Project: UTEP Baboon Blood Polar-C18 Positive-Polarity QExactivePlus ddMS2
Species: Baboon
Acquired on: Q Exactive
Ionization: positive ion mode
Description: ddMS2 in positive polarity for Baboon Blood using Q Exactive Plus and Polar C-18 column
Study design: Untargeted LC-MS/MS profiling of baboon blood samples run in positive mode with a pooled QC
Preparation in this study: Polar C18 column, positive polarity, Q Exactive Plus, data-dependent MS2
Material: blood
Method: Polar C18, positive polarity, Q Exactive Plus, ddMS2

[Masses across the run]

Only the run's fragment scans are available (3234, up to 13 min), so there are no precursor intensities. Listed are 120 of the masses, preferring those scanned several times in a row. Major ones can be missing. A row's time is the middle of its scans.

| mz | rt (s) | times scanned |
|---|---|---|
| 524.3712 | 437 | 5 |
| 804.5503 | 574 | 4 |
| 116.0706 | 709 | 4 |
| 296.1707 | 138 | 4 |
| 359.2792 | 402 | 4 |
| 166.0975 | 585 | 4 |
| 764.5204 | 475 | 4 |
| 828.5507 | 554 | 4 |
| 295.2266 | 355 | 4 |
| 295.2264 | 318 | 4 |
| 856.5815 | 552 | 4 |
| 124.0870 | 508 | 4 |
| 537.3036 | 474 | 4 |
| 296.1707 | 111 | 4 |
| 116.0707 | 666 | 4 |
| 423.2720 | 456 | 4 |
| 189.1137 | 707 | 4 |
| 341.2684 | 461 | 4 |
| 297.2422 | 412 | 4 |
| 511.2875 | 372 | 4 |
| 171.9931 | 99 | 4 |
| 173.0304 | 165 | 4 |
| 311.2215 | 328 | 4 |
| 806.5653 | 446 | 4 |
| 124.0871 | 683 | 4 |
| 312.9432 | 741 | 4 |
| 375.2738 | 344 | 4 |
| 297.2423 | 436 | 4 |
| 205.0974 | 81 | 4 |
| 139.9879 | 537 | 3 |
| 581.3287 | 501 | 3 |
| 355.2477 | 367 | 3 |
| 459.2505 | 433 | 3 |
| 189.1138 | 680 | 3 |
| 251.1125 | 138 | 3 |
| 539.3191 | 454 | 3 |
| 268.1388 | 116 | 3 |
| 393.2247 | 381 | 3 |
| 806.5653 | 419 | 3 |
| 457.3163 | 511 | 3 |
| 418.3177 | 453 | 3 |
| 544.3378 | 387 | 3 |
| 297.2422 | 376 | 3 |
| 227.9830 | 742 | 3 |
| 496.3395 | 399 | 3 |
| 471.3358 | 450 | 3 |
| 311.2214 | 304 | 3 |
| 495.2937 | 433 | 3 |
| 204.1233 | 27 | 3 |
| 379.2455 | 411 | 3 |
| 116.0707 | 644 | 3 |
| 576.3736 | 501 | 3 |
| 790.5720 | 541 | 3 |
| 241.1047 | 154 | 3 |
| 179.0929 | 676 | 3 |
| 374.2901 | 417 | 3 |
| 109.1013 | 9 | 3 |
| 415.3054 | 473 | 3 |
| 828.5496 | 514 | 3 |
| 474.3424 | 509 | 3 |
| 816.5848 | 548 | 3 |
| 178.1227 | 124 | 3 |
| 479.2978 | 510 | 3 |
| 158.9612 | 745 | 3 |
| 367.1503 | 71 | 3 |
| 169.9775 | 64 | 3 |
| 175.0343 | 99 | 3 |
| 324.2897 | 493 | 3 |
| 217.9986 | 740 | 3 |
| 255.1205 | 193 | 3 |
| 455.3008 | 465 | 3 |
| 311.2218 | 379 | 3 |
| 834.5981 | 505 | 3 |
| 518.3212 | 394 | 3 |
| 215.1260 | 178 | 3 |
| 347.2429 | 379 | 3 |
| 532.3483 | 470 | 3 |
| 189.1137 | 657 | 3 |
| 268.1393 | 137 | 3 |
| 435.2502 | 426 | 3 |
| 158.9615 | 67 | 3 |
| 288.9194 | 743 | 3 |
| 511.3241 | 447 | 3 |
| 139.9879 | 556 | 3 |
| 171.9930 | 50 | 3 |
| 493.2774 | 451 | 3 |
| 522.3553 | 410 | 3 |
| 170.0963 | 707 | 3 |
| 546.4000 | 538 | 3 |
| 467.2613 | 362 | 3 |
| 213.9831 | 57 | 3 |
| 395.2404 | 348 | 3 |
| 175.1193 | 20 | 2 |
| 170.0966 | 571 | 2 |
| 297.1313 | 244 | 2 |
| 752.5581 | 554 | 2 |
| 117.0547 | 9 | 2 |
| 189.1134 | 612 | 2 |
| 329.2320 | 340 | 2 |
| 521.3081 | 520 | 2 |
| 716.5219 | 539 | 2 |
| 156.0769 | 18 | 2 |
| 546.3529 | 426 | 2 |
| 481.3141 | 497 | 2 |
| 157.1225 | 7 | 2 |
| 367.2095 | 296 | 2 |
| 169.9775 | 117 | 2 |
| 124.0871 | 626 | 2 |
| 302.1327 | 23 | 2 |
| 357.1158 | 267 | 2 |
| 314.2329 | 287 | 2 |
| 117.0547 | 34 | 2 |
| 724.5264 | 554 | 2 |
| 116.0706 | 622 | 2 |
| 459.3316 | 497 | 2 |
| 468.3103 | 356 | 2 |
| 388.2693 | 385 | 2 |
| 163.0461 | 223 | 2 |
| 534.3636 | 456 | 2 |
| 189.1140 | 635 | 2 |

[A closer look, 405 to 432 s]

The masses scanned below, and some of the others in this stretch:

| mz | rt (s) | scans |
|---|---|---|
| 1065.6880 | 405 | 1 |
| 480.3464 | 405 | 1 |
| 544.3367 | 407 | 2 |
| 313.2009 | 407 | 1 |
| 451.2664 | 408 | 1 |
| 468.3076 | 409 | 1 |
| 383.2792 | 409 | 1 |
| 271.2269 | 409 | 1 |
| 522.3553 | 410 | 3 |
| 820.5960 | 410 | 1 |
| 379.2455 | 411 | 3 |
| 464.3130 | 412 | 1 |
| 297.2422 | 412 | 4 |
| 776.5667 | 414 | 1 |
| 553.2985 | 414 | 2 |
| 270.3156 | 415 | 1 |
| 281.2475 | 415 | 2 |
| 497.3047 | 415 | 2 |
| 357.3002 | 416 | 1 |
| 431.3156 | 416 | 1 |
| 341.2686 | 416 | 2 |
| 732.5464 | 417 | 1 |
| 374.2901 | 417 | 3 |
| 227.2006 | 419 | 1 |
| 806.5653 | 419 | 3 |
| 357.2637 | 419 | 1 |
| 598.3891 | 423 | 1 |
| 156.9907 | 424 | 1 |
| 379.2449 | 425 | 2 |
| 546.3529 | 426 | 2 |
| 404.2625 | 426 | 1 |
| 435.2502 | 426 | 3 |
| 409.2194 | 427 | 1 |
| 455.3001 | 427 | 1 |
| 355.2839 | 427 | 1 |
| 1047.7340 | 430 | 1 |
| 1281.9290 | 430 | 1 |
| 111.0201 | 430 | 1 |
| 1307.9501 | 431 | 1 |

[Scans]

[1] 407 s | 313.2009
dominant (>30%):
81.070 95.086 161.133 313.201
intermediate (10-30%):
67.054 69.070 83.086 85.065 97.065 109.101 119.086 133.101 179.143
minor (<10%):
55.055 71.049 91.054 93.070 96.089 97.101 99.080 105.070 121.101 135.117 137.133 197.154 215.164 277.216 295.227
Ion formula probably C17H29O5+. (p = 0.78).
Assigned peaks: 55.055 C4H7+; 67.054 C5H7+; 69.070 C5H9+; 71.049 C4H7O+; 81.070 C6H9+; 83.086 C6H11+; 85.065 C5H9O+; 91.054 C7H7+; 93.070 C7H9+; 95.086 C7H11+; 97.065 C6H9O+; 97.101 C7H13+; 99.080 C6H11O+; 105.070 C8H9+; 109.101 C8H13+; 119.086 C9H11+ loss of C8H18O5; 121.101 C9H13+ loss of C8H16O5; 133.101 C10H13+ loss of C7H16O5; 135.117 C10H15+ loss of C7H14O5; 137.133 C10H17+ loss of C7H12O5; 161.133 C12H17+ loss of C5H12O5; 179.143 C12H19O+ loss of C5H10O4; 197.154 C12H21O2+ loss of C5H8O3; 215.164 C12H23O3+ loss of C5H6O2; 313.201 C17H29O5+ (precursor)

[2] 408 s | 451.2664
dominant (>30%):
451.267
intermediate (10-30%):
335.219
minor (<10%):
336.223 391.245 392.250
Ion C23H40NaO7+, likely [M+Na]+ of C23H40O7; structure open. (p = 0.99).
Assigned peaks: 335.219 C18H32NaO4+ loss of C5H8O3; 391.245 C21H36NaO5+ loss of C2H4O2; 451.267 C23H40NaO7+ (precursor)

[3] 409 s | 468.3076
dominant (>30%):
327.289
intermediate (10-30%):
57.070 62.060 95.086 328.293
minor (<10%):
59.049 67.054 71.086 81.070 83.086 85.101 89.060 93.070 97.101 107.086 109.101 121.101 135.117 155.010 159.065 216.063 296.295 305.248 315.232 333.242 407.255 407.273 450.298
Lipid: LPE 17:0 (C22H46NO7P, [M+H]+).
Assigned peaks: 57.070 C4H9+; 59.049 C3H7O+; 62.060 C2H8NO+; 67.054 C5H7+; 71.086 C5H11+; 81.070 C6H9+; 83.086 C6H11+; 85.101 C6H13+; 89.060 C4H9O2+; 93.070 C7H9+; 95.086 C7H11+; 107.086 C8H11+; 109.101 C8H13+; 121.101 C9H13+; 135.117 C10H15+; 155.010 C3H8O5P+; 159.065 C7H11O4+; 296.295 C19H38NO+ loss of C3H9O6P; 315.232 C21H31O2+; 327.289 C20H39O3+ loss of C2H8NO4P; 333.242 C21H33O3+; 450.298 C22H45NO6P+ loss of H2O

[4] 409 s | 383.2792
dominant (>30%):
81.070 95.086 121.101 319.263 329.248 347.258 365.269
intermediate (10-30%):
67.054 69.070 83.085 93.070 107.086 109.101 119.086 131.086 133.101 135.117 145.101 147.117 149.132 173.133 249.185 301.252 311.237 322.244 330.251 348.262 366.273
The ion is C22H39O5+. (p = 1.00).
Assigned peaks: 67.054 C5H7+; 69.070 C5H9+; 81.070 C6H9+; 83.085 C6H11+; 93.070 C7H9+; 95.086 C7H11+; 107.086 C8H11+; 109.101 C8H13+; 119.086 C9H11+; 121.101 C9H13+; 131.086 C10H11+; 133.101 C10H13+; 135.117 C10H15+; 145.101 C11H13+; 147.117 C11H15+; 149.132 C11H17+; 173.133 C13H17+; 249.185 C16H25O2+ loss of C6H14O3; 301.252 C21H33O+; 311.237 C22H31O+; 319.263 C21H35O2+ loss of CH2O2 + H2O; 329.248 C22H33O2+ loss of 3 H2O; 347.258 C22H35O3+ loss of 2 H2O; 365.269 C22H37O4+ loss of H2O

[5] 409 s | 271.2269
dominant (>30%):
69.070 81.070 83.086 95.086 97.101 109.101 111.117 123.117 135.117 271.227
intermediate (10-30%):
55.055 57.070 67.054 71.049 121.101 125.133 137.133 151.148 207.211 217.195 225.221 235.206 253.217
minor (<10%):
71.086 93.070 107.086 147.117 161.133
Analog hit: FA 16:1 | [M+H]+ | delta +15.9949 | +O. That gives C16H30O3 ([M+H]+). Likely change: an extra oxygen (hydroxylated or oxidized form). The scaffold is a hypothesis.
Assigned peaks: 55.055 C4H7+; 57.070 C4H9+; 67.054 C5H7+; 69.070 C5H9+; 71.049 C4H7O+; 71.086 C5H11+; 81.070 C6H9+ loss of C10H22O3; 83.086 C6H11+ loss of C10H20O3; 93.070 C7H9+; 95.086 C7H11+ loss of C9H20O3; 97.101 C7H13+ loss of C9H18O3; 107.086 C8H11+; 109.101 C8H13+ loss of C8H18O3; 111.117 C8H15+ loss of C8H16O3; 121.101 C9H13+; 123.117 C9H15+ loss of C7H16O3; 125.133 C9H17+ loss of C7H14O3; 135.117 C10H15+; 137.133 C10H17+ loss of C6H14O3; 151.148 C11H19+ loss of C5H12O3; 235.206 C16H27O+ loss of 2 H2O; 253.217 C16H29O2+ loss of H2O; 271.227 C16H31O3+ (precursor)

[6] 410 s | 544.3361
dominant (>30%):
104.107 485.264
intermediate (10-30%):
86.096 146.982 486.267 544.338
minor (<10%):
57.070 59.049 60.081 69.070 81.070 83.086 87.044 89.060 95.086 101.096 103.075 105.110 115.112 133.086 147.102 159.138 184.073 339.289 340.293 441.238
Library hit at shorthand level: LPC 18:1 | C26H52NO7P | [M+Na]+. The chain is known only by its carbons and double bonds.
Assigned peaks: 81.070 C6H9+; 83.086 C6H11+; 86.096 C5H12N+; 95.086 C7H11+; 104.107 C5H14NO+; 146.982 C2H5NaO4P+; 339.289 C21H39O3+; 441.238 C21H39NaO6P+ loss of C5H13NO; 485.264 C23H43NaO7P+ loss of C3H9N; 544.338 C26H52NNaO7P+ (precursor)

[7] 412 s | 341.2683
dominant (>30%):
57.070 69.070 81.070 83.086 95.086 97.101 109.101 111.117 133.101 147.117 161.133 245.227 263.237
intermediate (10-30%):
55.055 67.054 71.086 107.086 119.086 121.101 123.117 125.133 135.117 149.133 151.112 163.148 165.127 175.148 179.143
The ion is C20H37O4+. (p = 1.00).
Assigned peaks: 55.055 C4H7+; 57.070 C4H9+; 67.054 C5H7+; 69.070 C5H9+; 71.086 C5H11+; 81.070 C6H9+; 83.086 C6H11+; 95.086 C7H11+; 97.101 C7H13+; 107.086 C8H11+; 109.101 C8H13+; 111.117 C8H15+; 119.086 C9H11+; 121.101 C9H13+; 123.117 C9H15+; 125.133 C9H17+; 133.101 C10H13+; 135.117 C10H15+; 147.117 C11H15+; 149.133 C11H17+ loss of C9H20O4; 151.112 C10H15O+ loss of C10H22O3; 161.133 C12H17+; 163.148 C12H19+ loss of C8H18O4; 165.127 C11H17O+ loss of C9H20O3; 175.148 C13H19+; 179.143 C12H19O+ loss of C8H18O3; 245.227 C18H29+; 263.237 C18H31O+ loss of C2H6O3

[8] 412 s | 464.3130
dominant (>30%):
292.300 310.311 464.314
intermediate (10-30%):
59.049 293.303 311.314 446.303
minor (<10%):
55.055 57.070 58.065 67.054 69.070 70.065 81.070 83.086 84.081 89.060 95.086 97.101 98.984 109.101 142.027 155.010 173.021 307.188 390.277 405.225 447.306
Ion C23H47NO6P+, likely [M+H]+ of C23H46NO6P; structure open. (p = 0.96).
Assigned peaks: 57.070 C4H9+; 59.049 C3H7O+; 67.054 C5H7+; 69.070 C5H9+; 81.070 C6H9+; 83.086 C6H11+; 84.081 C5H10N+; 95.086 C7H11+; 98.984 H4O4P+; 142.027 C2H9NO4P+; 155.010 C3H8O5P+; 173.021 C3H10O6P+; 292.300 C20H38N+ loss of C3H9O6P; 310.311 C20H40NO+ loss of C3H7O5P; 390.277 C20H41NO4P+ loss of C3H6O2; 446.303 C23H45NO5P+ loss of H2O; 464.314 C23H47NO6P+ (precursor)
Possible structures for C23H46NO6P [M+H]+ (probability): CCCCCC=CCC=CCCCCCCCCNCCOP(=O)(O)OCC(O)CO (in silico): 0.13; not listed: 0.87

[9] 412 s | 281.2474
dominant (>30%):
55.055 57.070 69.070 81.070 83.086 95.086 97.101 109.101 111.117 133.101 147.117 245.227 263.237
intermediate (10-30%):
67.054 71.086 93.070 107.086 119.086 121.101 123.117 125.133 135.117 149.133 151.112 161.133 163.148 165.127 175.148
The ion is C18H33O2+. (p = 1.00).
Assigned peaks: 55.055 C4H7+; 57.070 C4H9+; 67.054 C5H7+; 69.070 C5H9+; 71.086 C5H11+; 81.070 C6H9+; 83.086 C6H11+ loss of C12H22O2; 93.070 C7H9+ loss of C11H24O2; 95.086 C7H11+ loss of C11H22O2; 97.101 C7H13+ loss of C11H20O2; 107.086 C8H11+ loss of C10H22O2; 109.101 C8H13+ loss of C10H20O2; 111.117 C8H15+ loss of C10H18O2; 119.086 C9H11+; 121.101 C9H13+ loss of C9H20O2; 123.117 C9H15+ loss of C9H18O2; 125.133 C9H17+ loss of C9H16O2; 133.101 C10H13+; 135.117 C10H15+ loss of C8H18O2; 147.117 C11H15+; 149.133 C11H17+ loss of C7H16O2; 151.112 C10H15O+ loss of C8H18O; 163.148 C12H19+ loss of C6H14O2; 165.127 C11H17O+ loss of C7H16O; 245.227 C18H29+ loss of 2 H2O; 263.237 C18H31O+ loss of H2O

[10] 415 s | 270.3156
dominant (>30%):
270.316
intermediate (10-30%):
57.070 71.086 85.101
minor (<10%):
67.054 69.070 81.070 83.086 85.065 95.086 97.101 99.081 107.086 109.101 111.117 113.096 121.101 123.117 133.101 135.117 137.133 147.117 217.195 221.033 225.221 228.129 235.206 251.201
The ion is C18H40N+. (p = 1.00).
Assigned peaks: 57.070 C4H9+; 69.070 C5H9+; 71.086 C5H11+ loss of C13H29N; 83.086 C6H11+; 85.101 C6H13+ loss of C12H27N; 97.101 C7H13+; 111.117 C8H15+; 270.316 C18H40N+ (precursor)

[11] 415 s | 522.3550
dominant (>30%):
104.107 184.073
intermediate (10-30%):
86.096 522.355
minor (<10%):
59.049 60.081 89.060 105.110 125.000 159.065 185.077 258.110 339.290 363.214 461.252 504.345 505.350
Elutes with scan 6, and the two masses fit one molecule, C26H52NO7P, as [M+Na]+ there and [M+H]+ here. [M+H]+ of LPC 18:1, C26H52NO7P (rule-based lipid annotation).
Assigned peaks: 60.081 C3H10N+; 86.096 C5H12N+; 104.107 C5H14NO+; 125.000 C2H6O4P+; 184.073 C5H15NO4P+; 504.345 C26H51NO6P+ loss of H2O; 522.355 C26H53NO7P+ (precursor)

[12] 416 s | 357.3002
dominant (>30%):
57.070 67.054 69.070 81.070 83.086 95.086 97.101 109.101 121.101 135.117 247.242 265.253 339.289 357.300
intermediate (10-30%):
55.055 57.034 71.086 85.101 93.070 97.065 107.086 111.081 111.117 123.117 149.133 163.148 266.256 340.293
[M+H]+ of MG 18:1, C21H40O4; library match, given at the level the spectrum supports.
Assigned peaks: 55.055 C4H7+; 57.034 C3H5O+; 57.070 C4H9+; 67.054 C5H7+; 69.070 C5H9+; 71.086 C5H11+; 81.070 C6H9+; 83.086 C6H11+; 85.101 C6H13+; 93.070 C7H9+; 95.086 C7H11+; 97.065 C6H9O+; 97.101 C7H13+; 107.086 C8H11+; 109.101 C8H13+; 111.081 C7H11O+; 111.117 C8H15+; 121.101 C9H13+; 123.117 C9H15+; 135.117 C10H15+; 149.133 C11H17+; 163.148 C12H19+; 247.242 C18H31+; 265.253 C18H33O+ loss of C3H8O3; 339.289 C21H39O3+ loss of H2O; 357.300 C21H41O4+ (precursor)

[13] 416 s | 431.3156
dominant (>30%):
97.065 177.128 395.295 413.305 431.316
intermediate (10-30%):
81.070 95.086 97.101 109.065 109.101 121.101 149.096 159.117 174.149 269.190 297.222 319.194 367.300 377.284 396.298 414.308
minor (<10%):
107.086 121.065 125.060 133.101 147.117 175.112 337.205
[M+H]+ of C27H42O4; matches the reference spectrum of CC(CCCC(C)C1CCC2C3C(O)CC4=CC(=O)CCC4(C)C3CCC12C)C(=O)O.
Assigned peaks: 81.070 C6H9+; 95.086 C7H11+; 97.065 C6H9O+; 107.086 C8H11+; 109.101 C8H13+; 121.101 C9H13+; 125.060 C7H9O2+; 133.101 C10H13+; 147.117 C11H15+; 149.096 C10H13O+; 159.117 C12H15+; 175.112 C12H15O+; 177.128 C12H17O+; 269.190 C19H25O+ loss of C8H18O3; 297.222 C21H29O+ loss of C6H14O3; 367.300 C26H39O+ loss of CH2O2 + H2O; 377.284 C27H37O+ loss of 3 H2O; 395.295 C27H39O2+ loss of 2 H2O; 413.305 C27H41O3+ loss of H2O; 431.316 C27H43O4+ (precursor)

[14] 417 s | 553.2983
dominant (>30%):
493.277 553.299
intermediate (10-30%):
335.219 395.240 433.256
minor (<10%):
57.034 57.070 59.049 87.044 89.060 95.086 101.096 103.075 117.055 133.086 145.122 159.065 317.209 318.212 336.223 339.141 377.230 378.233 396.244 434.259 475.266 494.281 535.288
Ion C27H46NaO10+, likely [M+Na]+ of C27H46O10; structure open. (p = 0.99).
Assigned peaks: 59.049 C3H7O+; 89.060 C4H9O2+; 117.055 C5H9O3+; 133.086 C6H13O3+; 159.065 C7H11O4+; 317.209 C18H30NaO3+; 335.219 C18H32NaO4+; 377.230 C20H34NaO5+ loss of C7H12O5; 395.240 C20H36NaO6+ loss of C7H10O4; 433.256 C23H38NaO6+ loss of C4H8O4; 493.277 C25H42NaO8+ loss of C2H4O2; 553.299 C27H46NaO10+ (precursor)

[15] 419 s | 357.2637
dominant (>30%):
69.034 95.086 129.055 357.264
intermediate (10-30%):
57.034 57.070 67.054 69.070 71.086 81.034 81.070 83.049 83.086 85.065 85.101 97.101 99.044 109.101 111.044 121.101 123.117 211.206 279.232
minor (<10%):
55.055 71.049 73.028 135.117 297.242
The ion is C20H37O5+. (p = 0.99).
Assigned peaks: 55.055 C4H7+; 57.034 C3H5O+; 57.070 C4H9+; 67.054 C5H7+; 69.034 C4H5O+; 69.070 C5H9+; 71.049 C4H7O+; 71.086 C5H11+; 73.028 C3H5O2+; 81.034 C5H5O+; 81.070 C6H9+; 83.049 C5H7O+; 83.086 C6H11+; 85.065 C5H9O+; 85.101 C6H13+; 95.086 C7H11+; 97.101 C7H13+; 99.044 C5H7O2+; 109.101 C8H13+; 111.044 C6H7O2+; 121.101 C9H13+; 123.117 C9H15+; 129.055 C6H9O3+; 135.117 C10H15+; 211.206 C14H27O+ loss of C6H10O4; 279.232 C18H31O2+ loss of C2H6O3; 297.242 C18H33O3+ loss of C2H4O2; 357.264 C20H37O5+ (precursor)
Possible structures (probability): CCCCCCCCCCCCCC(=O)OCC(O)C1OCC(O)C1O as [M+H-H2O]+: 0.15; [(2S,3R,4R,5R)-2,3,4,5,6-pentahydroxyhexyl] tetradecanoate, CCCCCCCCCCCCCC(=O)OCC(O)C(O)C(O)C(O)CO as [M+H-2H2O]+: 0.08; CCCCCCCCCCCCCC(=O)OC(C(O)CO)C(O)C(O)CO as [M+H-2H2O]+: 0.05; CCCCCCCCCCCCCC(=O)OC(CO)C(O)C(O)C(O)CO as [M+H-2H2O]+: 0.05; CCCCCCCCCCCCCC(=O)OC(CO)C1OCC(O)C1O as [M+H-H2O]+: 0.04; not listed: 0.63

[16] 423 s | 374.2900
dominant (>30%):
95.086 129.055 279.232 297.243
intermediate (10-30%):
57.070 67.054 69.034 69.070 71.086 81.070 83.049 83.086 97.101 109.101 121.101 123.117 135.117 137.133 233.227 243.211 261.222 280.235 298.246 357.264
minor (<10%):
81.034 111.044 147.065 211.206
The ion is C20H40NO5+. (p = 1.00).
Assigned peaks: 57.070 C4H9+; 67.054 C5H7+; 69.034 C4H5O+; 69.070 C5H9+; 71.086 C5H11+; 81.034 C5H5O+; 81.070 C6H9+; 83.049 C5H7O+; 83.086 C6H11+; 95.086 C7H11+; 97.101 C7H13+; 109.101 C8H13+; 111.044 C6H7O2+; 121.101 C9H13+; 123.117 C9H15+; 129.055 C6H9O3+; 135.117 C10H15+; 137.133 C10H17+; 147.065 C6H11O4+; 211.206 C14H27O+ loss of C6H13NO4; 233.227 C17H29+; 243.211 C18H27+; 261.222 C18H29O+; 279.232 C18H31O2+; 297.243 C18H33O3+ loss of C2H7NO2; 357.264 C20H37O5+ loss of NH3

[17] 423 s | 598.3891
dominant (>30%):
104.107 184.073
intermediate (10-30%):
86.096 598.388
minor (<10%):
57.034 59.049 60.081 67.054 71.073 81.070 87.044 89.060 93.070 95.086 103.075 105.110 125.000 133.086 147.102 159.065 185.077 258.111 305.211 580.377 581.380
LPC 24:5, C32H56NO7P, [M+H]+; lysophosphatidylcholine by its class-specific fragments. Double-bond position and branching are not determined.
Assigned peaks: 59.049 C3H7O+; 60.081 C3H10N+; 86.096 C5H12N+; 104.107 C5H14NO+; 125.000 C2H6O4P+; 159.065 C7H11O4+; 184.073 C5H15NO4P+; 580.377 C32H55NO6P+ loss of H2O; 598.388 C32H57NO7P+ (precursor)

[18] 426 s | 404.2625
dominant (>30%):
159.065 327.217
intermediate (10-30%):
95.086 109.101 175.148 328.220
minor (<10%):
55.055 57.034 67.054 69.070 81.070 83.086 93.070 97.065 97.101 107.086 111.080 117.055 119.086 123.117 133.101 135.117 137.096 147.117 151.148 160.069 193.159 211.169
Ion C20H38NO7+, likely [M+NH4]+ of C20H34O7; structure open. This ion alone may not settle the call. (p = 0.79).
Assigned peaks: 57.034 C3H5O+; 81.070 C6H9+; 83.086 C6H11+; 95.086 C7H11+; 97.101 C7H13+; 109.101 C8H13+; 159.065 C7H11O4+; 175.148 C13H19+; 193.159 C13H21O+; 327.217 C18H31O5+ loss of C2H7NO2

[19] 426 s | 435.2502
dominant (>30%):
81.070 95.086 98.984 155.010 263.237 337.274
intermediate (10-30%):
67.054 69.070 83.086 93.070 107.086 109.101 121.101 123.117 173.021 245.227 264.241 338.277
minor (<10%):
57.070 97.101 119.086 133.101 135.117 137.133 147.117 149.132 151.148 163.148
A weak lead: LPA 18:2, C21H39O7P, [M+H]+. (p = 0.51).
Assigned peaks: 57.070 C4H9+; 67.054 C5H7+; 69.070 C5H9+; 81.070 C6H9+; 83.086 C6H11+; 93.070 C7H9+; 95.086 C7H11+; 97.101 C7H13+; 98.984 H4O4P+; 107.086 C8H11+; 109.101 C8H13+; 119.086 C9H11+; 121.101 C9H13+; 123.117 C9H15+; 133.101 C10H13+; 135.117 C10H15+; 137.133 C10H17+; 147.117 C11H15+; 149.132 C11H17+; 151.148 C11H19+; 155.010 C3H8O5P+; 163.148 C12H19+; 173.021 C3H10O6P+; 245.227 C18H29+; 263.237 C18H31O+ loss of C3H9O6P; 337.274 C21H37O3+ loss of H3PO4

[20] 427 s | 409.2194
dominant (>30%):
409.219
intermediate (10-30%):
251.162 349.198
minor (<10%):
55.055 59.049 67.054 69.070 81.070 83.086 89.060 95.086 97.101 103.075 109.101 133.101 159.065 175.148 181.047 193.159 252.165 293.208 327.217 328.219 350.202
Elutes with scan 18, and together they fit one molecule, C20H34O7, as [M+NH4]+ there and [M+Na]+ here. So this ion is probably C20H34NaO7+.
Assigned peaks: 59.049 C3H7O+; 81.070 C6H9+; 95.086 C7H11+; 109.101 C8H13+; 159.065 C7H11O4+; 175.148 C13H19+; 251.162 C13H24NaO3+ loss of C7H10O4; 327.217 C18H31O5+ loss of C2H3NaO2; 349.198 C18H30NaO5+ loss of C2H4O2; 409.219 C20H34NaO7+ (precursor)

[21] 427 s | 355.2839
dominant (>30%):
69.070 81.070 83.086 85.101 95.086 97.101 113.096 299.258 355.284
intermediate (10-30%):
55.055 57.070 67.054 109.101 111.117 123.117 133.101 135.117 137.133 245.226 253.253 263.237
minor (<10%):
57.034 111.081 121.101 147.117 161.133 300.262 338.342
The ion is C21H39O4+. (p = 1.00).
Assigned peaks: 55.055 C4H7+; 57.034 C3H5O+; 57.070 C4H9+; 67.054 C5H7+; 69.070 C5H9+; 81.070 C6H9+; 83.086 C6H11+; 85.101 C6H13+; 95.086 C7H11+; 97.101 C7H13+; 109.101 C8H13+; 111.081 C7H11O+; 111.117 C8H15+; 113.096 C7H13O+; 121.101 C9H13+; 123.117 C9H15+; 133.101 C10H13+; 135.117 C10H15+; 137.133 C10H17+; 147.117 C11H15+; 161.133 C12H17+; 245.226 C18H29+; 253.253 C17H33O+ loss of C4H6O3; 263.237 C18H31O+ loss of C3H8O3; 299.258 C18H35O3+ loss of C3H4O; 355.284 C21H39O4+ (precursor)

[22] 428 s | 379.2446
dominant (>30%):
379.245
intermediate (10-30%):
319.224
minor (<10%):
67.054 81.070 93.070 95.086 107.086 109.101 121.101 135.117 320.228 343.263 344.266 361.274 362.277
Ion C20H36NaO5+, likely [M+Na]+ of C20H36O5; structure open. (p = 0.96).
Assigned peaks: 81.070 C6H9+; 95.086 C7H11+; 319.224 C18H32NaO3+ loss of C2H4O2; 379.245 C20H36NaO5+ (precursor)
Possible structures for C20H36O5 [M+Na]+ (probability): 13-acetyloxy-12-hydroxyoctadec-9-enoic acid, CCCCCC(OC(C)=O)C(O)CC=CCCCCCCCC(=O)O: 0.07; CCCCCCCCCCCCC(OC(C)=O)C1(O)C(O)C=CC1O: 0.05; not listed: 0.88

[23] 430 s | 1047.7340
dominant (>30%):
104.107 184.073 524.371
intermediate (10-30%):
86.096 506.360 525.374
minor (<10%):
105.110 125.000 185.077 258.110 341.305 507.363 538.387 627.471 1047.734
The ion is C52H109N2O14P2+. (p = 0.99). Class: Glycerophospholipids.
Assigned peaks: 86.096 C5H12N+; 104.107 C5H14NO+; 125.000 C2H6O4P+; 184.073 C5H15NO4P+; 506.360 C26H53NO6P+; 1047.734 C52H109N2O14P2+ (precursor)

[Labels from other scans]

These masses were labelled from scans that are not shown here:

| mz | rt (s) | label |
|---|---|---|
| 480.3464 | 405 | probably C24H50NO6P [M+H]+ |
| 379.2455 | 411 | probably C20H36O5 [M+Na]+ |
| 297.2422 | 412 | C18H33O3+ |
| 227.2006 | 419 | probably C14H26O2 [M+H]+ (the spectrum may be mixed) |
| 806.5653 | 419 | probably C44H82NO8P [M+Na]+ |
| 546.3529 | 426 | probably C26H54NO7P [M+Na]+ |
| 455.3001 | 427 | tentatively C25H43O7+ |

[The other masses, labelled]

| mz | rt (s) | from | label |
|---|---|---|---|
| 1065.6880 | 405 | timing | probably [2M+Na]+ of the molecule that gives 522.3553 (LPC 18:1) |
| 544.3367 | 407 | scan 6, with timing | probably [M+Na]+ of the molecule that gives 522.3553 (LPC 18:1) |
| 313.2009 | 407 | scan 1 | tentatively C17H29O5+ |
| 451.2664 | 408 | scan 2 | probably C23H40O7 [M+Na]+ |
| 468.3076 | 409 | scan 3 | LPE 17:0, C22H46NO7P [M+H]+ |
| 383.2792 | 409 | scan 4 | C22H39O5+ |
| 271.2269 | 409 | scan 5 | probably C16H30O3 [M+H]+ |
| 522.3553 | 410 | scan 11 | LPC 18:1, C26H52NO7P [M+H]+ |
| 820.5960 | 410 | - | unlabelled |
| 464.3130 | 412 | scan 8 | probably C23H46NO6P [M+H]+ |
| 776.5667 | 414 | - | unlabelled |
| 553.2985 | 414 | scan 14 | probably C27H46O10 [M+Na]+ |
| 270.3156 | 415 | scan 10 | C18H40N+ |
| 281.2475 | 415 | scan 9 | C18H33O2+ |
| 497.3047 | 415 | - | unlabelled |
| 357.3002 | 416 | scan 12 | putatively MG 18:1, C21H40O4 [M+H]+ |
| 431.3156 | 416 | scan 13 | putatively CC(CCCC(C)C1CCC2C3C(O)CC4=CC(=O)CCC4(C)C3CCC12C)C(=O)O, C27H42O4 [M+H]+ |
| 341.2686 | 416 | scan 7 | C20H37O4+ |
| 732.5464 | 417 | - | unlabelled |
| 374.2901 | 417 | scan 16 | C20H40NO5+ |
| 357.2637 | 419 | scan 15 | C20H37O5+ |
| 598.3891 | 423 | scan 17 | LPC 24:5, C32H56NO7P [M+H]+ |
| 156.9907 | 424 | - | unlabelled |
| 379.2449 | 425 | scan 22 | probably C20H36O5 [M+Na]+ |
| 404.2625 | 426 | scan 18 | probably C20H34O7 [M+NH4]+ |
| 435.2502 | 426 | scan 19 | tentatively LPA 18:2, C21H39O7P [M+H]+ |
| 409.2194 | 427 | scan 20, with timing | probably [M+Na]+ of the molecule that gives 404.2625 (C20H34O7) |
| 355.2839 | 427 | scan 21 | C21H39O4+ |
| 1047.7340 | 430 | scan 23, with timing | probably [2M+H]+ of the molecule that gives 546.3529 (C26H54NO7P) |
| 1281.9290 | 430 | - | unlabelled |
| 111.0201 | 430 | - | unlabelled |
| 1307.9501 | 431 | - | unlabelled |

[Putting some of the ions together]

- At 410 s, 3 masses probably come from one molecule, LPC 18:1 (C26H52NO7P): 522.3553 [M+H]+, 544.3367 [M+Na]+ and 1065.6880 [2M+Na]+.
- At 426 s, 2 masses probably come from one molecule, C26H54NO7P: 546.3529 [M+Na]+ and 1047.7340 [2M+H]+.
- At 426 s, 2 masses probably come from one molecule, C20H34O7: 404.2625 [M+NH4]+ and 409.2194 [M+Na]+.